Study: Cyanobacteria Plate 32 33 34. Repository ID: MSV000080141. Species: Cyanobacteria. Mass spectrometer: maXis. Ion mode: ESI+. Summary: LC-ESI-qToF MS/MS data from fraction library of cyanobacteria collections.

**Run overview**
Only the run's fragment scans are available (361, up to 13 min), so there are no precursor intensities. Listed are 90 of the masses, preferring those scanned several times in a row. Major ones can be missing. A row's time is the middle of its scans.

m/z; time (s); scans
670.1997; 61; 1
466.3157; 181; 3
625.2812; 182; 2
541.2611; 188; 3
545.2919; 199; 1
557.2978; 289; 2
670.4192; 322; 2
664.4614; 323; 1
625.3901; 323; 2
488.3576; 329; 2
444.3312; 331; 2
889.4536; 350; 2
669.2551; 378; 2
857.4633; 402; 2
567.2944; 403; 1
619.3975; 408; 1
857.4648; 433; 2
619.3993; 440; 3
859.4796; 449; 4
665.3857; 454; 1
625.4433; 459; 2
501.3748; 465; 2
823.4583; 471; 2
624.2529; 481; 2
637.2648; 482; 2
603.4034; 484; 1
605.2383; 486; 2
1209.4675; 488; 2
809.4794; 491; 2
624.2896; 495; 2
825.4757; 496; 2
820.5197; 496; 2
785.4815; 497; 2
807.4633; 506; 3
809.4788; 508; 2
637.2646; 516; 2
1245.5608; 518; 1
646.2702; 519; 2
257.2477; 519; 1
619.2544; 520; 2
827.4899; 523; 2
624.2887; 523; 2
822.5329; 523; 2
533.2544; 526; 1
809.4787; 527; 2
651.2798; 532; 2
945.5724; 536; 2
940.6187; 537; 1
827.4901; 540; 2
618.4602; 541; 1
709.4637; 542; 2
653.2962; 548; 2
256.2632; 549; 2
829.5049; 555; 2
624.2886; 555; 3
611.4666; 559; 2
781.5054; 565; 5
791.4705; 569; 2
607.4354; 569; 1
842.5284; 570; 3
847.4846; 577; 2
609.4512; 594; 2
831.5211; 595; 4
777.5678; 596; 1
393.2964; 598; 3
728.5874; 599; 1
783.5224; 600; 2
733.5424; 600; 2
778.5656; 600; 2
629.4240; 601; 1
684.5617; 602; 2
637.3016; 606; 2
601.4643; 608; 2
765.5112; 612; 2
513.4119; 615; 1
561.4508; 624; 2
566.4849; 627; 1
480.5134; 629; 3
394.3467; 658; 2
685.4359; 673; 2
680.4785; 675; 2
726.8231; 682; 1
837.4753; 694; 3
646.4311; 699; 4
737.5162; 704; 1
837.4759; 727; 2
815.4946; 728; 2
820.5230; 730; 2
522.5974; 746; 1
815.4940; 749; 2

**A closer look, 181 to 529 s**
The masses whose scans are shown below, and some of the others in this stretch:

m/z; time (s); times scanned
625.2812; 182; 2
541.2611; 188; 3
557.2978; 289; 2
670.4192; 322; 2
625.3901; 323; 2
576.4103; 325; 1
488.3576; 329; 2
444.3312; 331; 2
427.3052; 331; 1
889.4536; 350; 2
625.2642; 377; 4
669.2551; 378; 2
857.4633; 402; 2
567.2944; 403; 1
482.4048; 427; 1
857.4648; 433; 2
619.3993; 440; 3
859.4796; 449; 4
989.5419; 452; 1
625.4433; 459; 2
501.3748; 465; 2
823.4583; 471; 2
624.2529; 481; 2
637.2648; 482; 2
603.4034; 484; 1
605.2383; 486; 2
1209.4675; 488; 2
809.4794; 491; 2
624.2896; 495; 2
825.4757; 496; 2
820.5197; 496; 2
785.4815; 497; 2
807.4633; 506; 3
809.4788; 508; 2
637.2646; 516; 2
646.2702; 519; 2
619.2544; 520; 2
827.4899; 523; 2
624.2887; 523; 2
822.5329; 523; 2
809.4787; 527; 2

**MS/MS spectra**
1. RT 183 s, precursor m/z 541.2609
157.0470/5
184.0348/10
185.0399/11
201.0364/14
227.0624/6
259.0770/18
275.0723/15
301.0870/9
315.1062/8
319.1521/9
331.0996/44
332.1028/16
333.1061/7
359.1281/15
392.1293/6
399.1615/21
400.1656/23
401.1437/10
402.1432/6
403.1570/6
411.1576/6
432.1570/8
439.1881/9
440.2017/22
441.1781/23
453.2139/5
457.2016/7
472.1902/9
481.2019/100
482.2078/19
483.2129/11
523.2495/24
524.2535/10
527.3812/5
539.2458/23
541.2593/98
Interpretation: Formula candidates: C29H42NaO6S+ 0.09. Mass differences fit H2O to 523.2495.

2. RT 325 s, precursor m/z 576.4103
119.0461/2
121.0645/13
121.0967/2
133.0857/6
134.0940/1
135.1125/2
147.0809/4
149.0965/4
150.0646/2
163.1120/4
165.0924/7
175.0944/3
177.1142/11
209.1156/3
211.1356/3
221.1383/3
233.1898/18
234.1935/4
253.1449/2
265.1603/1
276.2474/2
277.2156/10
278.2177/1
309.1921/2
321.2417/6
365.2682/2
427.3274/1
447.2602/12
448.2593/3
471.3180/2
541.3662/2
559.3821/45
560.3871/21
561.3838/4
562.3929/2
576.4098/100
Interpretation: Ion formula C30H58NO9+; adduct and structure open. Class: Benzene and substituted derivatives.
Peak assignments:
- 121.0645 = C8H9O+
- 133.0857 = C6H13O3+
- 147.0809 = C10H11O+
- 149.0965 = C10H13O+
- 163.1120 = C11H15O+
- 177.1142 = C11H15NO+•
- 209.1156 = C12H17O3+
- 221.1383 = C10H21O5+
- 233.1898 = C16H25O+
- 253.1449 = C14H21O4+
- 277.2156 = C18H29O2+
- 309.1921 = C14H29O7+
- 447.2602 = C22H39O9+
- 559.3821 = C30H55O9+ loss of NH3
- 576.4098 = precursor

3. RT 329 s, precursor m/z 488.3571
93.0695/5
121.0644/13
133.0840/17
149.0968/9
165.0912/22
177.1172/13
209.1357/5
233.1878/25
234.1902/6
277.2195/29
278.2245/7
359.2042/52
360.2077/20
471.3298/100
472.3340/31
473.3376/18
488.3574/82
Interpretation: [M+NH4]+ of C26H46O7, probably CC(C)(C)CC(C)(C)c1ccc(OCCOCCOCCOCCOCCOCCO)cc1. Class: Benzene and substituted derivatives.
Peak assignments:
- 93.0695 = C7H9+
- 121.0644 = C8H9O+
- 149.0968 = C10H13O+
- 165.0912 = C10H13O2+
- 359.2042 = C18H31O7+
- 471.3298 = C26H47O7+ loss of NH3
- 488.3574 = precursor
Chance of each structure for C26H46O7 [M+NH4]+:
- 0.75 CC(C)(C)CC(C)(C)c1ccc(OCCOCCOCCOCCOCCOCCO)cc1
- 0.25 something else

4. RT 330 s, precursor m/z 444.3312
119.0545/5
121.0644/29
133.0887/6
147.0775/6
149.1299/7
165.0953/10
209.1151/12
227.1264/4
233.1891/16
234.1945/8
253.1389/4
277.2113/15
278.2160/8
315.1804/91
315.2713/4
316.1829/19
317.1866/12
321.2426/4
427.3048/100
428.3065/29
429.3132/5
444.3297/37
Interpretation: Tentative composition C24H46NO6+. This scan alone may not settle the call.
Peak assignments:
- 121.0644 = C8H9O+
- 233.1891 = C16H25O+
- 315.1804 = C16H27O6+
- 427.3048 = C24H43O6+ loss of NH3
- 444.3297 = precursor

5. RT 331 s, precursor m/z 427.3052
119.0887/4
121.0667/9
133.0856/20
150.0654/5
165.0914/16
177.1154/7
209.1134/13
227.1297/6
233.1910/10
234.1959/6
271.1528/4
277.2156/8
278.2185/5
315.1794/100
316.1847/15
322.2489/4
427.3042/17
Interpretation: [M+H]+ of C24H42O6, probably CC(C)(C)CC(C)(C)c1ccc(OCCOCCOCCOCCOCCO)cc1. Class: Benzene and substituted derivatives.
Peak assignments:
- 165.0914 = C10H13O2+
- 233.1910 = C16H25O+
- 271.1528 = C14H23O5+
- 277.2156 = C18H29O2+
- 315.1794 = C16H27O6+
- 427.3042 = precursor
Chance of each structure for C24H42O6 [M+H]+:
- 0.72 CC(C)(C)CC(C)(C)c1ccc(OCCOCCOCCOCCOCCO)cc1
- 0.28 something else

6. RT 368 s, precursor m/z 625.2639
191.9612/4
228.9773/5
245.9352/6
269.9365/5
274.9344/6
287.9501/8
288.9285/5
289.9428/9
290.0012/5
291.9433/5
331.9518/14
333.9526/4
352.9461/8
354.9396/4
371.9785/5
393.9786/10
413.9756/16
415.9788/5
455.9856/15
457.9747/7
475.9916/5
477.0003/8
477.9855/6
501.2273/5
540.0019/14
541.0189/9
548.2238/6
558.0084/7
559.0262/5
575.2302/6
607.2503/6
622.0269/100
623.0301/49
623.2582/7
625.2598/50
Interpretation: Tentative composition C35H37N4O7+. This scan alone may not settle the call. Much of the strong signal is not assigned to this ion.

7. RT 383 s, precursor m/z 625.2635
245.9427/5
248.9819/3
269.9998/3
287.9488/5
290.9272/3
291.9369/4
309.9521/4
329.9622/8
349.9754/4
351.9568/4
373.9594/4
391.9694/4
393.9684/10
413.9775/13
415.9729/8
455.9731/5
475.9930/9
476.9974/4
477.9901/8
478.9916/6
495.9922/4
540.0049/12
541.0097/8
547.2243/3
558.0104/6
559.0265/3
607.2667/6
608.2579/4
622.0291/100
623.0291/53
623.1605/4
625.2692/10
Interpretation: Tentative composition C35H37N4O7+. This scan alone may not settle the call. Much of the strong signal is not assigned to this ion.

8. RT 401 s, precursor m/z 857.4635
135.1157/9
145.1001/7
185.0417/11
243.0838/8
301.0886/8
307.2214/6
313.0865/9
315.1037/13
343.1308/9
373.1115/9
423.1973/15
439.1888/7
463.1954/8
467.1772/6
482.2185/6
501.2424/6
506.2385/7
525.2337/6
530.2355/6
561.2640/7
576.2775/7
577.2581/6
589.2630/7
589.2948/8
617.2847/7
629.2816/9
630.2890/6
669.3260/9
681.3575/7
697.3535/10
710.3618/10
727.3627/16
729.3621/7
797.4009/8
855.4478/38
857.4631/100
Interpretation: Tentative composition C45H70NaO14+. Another ion of the same compound would help confirm this.
Peak assignments:
- 135.1157 = C10H15+
- 145.1001 = C11H13+
- 185.0417 = C6H10NaO5+
- 243.0838 = C9H16NaO6+
- 301.0886 = C11H18NaO8+
- 313.0865 = C21H13O3+
- 315.1037 = C12H20NaO8+
- 501.2424 = C26H38NaO8+
- 506.2385 = C23H38O12+•
- 561.2640 = C28H42NaO10+
- 577.2581 = C28H42NaO11+
- 589.2948 = C30H46NaO10+
- 669.3260 = C35H50NaO11+
- 681.3575 = C37H54NaO10+
- 697.3535 = C37H54NaO11+
- 710.3618 = C38H55NaO11+•
- 727.3627 = C38H56NaO12+
- 857.4631 = precursor

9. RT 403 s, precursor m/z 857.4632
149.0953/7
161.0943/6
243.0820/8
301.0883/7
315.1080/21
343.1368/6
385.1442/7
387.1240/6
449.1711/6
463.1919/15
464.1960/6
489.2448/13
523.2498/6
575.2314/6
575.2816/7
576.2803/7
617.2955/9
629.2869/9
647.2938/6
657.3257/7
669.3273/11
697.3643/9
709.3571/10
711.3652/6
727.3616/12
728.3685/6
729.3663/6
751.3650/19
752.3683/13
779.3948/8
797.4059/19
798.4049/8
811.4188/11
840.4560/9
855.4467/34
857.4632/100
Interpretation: Tentative composition C45H70NaO14+. Another ion of the same compound would help confirm this.
Peak assignments:
- 149.0953 = C10H13O+
- 161.0943 = C9H14NaO+
- 301.0883 = C11H18NaO8+
- 315.1080 = C14H19O8+
- 576.2803 = C27H44O13+•
- 669.3273 = C35H50NaO11+
- 709.3571 = C38H54NaO11+
- 727.3616 = C38H56NaO12+
- 797.4059 = C42H62NaO13+ loss of C3H8O
- 811.4188 = C43H64NaO13+ loss of C2H6O
- 857.4632 = precursor

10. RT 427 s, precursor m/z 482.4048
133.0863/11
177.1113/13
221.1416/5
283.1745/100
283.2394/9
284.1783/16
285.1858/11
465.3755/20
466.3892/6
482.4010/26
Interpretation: Ion C25H56NO7+, likely [M+NH4]+ of C25H52O7; structure open. Class: Organooxygen compounds.
Peak assignments:
- 283.1745 = C12H27O7+
- 465.3755 = C25H53O7+ loss of NH3
- 482.4010 = precursor

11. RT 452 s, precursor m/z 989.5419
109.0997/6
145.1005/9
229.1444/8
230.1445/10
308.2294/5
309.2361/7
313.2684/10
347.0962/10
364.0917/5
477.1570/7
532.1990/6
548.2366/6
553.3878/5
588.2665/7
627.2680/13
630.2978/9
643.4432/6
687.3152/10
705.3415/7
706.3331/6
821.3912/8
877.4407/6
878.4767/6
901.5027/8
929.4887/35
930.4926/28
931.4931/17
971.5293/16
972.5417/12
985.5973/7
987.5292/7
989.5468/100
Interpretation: Mass differences fit H2O to 971.5293. Fragments with one fitting formula: 145.1005 C11H13+.

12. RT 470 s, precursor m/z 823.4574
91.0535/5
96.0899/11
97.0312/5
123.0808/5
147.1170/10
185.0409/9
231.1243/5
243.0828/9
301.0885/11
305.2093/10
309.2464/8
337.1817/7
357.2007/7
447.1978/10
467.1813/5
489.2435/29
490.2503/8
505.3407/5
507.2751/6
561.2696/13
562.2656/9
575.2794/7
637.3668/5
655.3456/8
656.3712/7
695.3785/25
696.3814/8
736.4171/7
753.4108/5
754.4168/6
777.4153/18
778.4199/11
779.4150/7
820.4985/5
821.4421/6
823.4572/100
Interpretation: Mass differences fit C2H6O to 777.4153. Fragments with one fitting formula: 147.1170 C11H15+, 123.0808 C8H11O+, 91.0535 C7H7+. Commonly read as 91.0535 (benzyl or tropylium), though other structures fit.

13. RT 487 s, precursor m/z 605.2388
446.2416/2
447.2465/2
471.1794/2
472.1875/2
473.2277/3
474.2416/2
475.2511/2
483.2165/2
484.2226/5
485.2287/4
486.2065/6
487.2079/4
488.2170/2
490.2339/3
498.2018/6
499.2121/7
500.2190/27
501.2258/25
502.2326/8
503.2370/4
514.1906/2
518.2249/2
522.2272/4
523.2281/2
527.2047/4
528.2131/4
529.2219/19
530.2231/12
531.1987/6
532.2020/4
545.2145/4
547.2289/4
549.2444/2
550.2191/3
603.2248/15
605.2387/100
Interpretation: Ion C35H33N4O6+, likely [M+H]+ of C35H32N4O6; structure open. Class: Tetrapyrroles and derivatives. This scan alone may not settle the call.
Peak assignments:
- 474.2416 = C33H32NO2+
- 475.2511 = C31H31N4O+
- 484.2226 = C29H30N3O4+
- 486.2065 = C33H28NO3+
- 490.2339 = C31H30N4O2+•
- 498.2018 = C29H28N3O5+
- 522.2272 = C33H32NO5+ loss of C2HN3O
- 529.2219 = C33H29N4O3+ loss of C2H4O3
- 530.2231 = C34H30N2O4+•
- 531.1987 = C32H27N4O4+ loss of C3H6O2
- 532.2020 = C33H28N2O5+•
- 545.2145 = C33H29N4O4+ loss of C2H4O2
- 550.2191 = C34H32NO6+ loss of CHN3
- 605.2387 = precursor

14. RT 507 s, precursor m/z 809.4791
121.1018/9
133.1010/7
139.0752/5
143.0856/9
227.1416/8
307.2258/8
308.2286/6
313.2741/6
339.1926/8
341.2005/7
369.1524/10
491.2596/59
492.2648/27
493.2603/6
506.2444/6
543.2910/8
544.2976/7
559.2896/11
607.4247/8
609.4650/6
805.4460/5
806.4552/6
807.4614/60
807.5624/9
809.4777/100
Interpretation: Fragments with one fitting formula: 143.0856 C11H11+, 133.1010 C10H13+, 121.1018 C9H13+.

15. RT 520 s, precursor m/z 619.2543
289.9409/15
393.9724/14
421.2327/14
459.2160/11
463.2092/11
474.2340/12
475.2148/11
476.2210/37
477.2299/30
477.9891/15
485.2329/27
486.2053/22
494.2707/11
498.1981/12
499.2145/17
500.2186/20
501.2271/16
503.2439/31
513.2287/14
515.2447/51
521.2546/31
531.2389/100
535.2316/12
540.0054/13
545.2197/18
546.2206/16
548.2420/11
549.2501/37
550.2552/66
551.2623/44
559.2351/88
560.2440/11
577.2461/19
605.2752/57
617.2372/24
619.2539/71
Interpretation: Formula candidates: C35H39O10+ 0.16. Mass differences fit C2H4O2 to 559.2351.

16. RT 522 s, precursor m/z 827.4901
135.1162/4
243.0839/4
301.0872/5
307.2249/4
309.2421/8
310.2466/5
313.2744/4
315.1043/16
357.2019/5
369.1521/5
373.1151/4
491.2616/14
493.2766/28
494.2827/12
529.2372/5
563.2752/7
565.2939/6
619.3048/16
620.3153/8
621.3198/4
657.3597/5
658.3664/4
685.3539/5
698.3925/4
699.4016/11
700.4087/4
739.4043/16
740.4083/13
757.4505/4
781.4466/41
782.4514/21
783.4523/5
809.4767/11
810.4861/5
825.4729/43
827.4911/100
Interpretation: Mass differences fit H2O to 809.4767, C2H6O to 781.4466. Fragments with one fitting formula: 135.1162 C10H15+.

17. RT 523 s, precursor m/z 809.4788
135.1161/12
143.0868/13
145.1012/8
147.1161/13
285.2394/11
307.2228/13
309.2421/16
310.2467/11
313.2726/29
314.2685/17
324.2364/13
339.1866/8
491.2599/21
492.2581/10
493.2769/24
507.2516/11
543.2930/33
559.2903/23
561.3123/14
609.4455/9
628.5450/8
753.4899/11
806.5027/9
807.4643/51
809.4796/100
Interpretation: Fragments with one fitting formula: 147.1161 C11H15+, 145.1012 C11H13+, 135.1161 C10H15+.

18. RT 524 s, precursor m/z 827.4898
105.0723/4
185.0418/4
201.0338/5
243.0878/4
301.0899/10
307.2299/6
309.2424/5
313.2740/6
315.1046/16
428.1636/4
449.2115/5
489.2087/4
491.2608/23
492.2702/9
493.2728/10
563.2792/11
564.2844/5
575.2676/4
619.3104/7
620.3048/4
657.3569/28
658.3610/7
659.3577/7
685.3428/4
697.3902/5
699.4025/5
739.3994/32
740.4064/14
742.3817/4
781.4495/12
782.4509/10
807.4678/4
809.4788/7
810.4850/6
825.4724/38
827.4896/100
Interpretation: Mass differences fit H2O to 809.4788, C2H6O to 781.4495.

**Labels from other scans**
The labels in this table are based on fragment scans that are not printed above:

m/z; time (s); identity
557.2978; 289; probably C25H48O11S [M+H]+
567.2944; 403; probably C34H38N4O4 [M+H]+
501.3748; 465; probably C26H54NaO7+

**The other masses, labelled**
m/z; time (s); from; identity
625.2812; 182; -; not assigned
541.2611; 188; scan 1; not assigned
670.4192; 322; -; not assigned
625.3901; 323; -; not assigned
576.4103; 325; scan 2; C30H58NO9+
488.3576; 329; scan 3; likely CC(C)(C)CC(C)(C)c1ccc(OCCOCCOCCOCCOCCOCCO)cc1, C26H46O7 [M+NH4]+, usually a lab contaminant
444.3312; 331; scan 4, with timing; probably [M+NH4]+ of the molecule that gives 427.3052 (likely CC(C)(C)CC(C)(C)c1ccc(OCCOCCOCCOCCOCCO)cc1), usually a lab contaminant
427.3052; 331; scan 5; likely CC(C)(C)CC(C)(C)c1ccc(OCCOCCOCCOCCOCCO)cc1, C24H42O6 [M+H]+, usually a lab contaminant
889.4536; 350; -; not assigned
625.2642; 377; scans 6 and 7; tentatively C35H37N4O7+ (the spectrum may be mixed)
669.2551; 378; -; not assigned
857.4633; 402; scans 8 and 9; tentatively C45H70NaO14+
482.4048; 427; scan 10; probably C25H52O7 [M+NH4]+
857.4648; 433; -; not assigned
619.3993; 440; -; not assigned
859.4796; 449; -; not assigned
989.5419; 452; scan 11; not assigned
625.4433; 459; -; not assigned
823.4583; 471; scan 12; not assigned
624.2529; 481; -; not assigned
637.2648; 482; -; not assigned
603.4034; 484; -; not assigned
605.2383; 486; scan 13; probably C35H32N4O6 [M+H]+
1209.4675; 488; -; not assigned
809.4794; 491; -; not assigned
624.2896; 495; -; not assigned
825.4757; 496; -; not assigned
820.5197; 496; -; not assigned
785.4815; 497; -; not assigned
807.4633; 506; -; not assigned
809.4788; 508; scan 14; not assigned
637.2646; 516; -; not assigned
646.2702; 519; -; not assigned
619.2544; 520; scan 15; not assigned
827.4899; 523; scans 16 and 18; not assigned
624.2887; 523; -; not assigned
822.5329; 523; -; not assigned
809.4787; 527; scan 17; not assigned

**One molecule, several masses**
- At 331 s, 2 masses probably come from one molecule, likely CC(C)(C)CC(C)(C)c1ccc(OCCOCCOCCOCCOCCO)cc1 (C24H42O6), usually a lab contaminant: 427.3052 [M+H]+ and 444.3312 [M+NH4]+.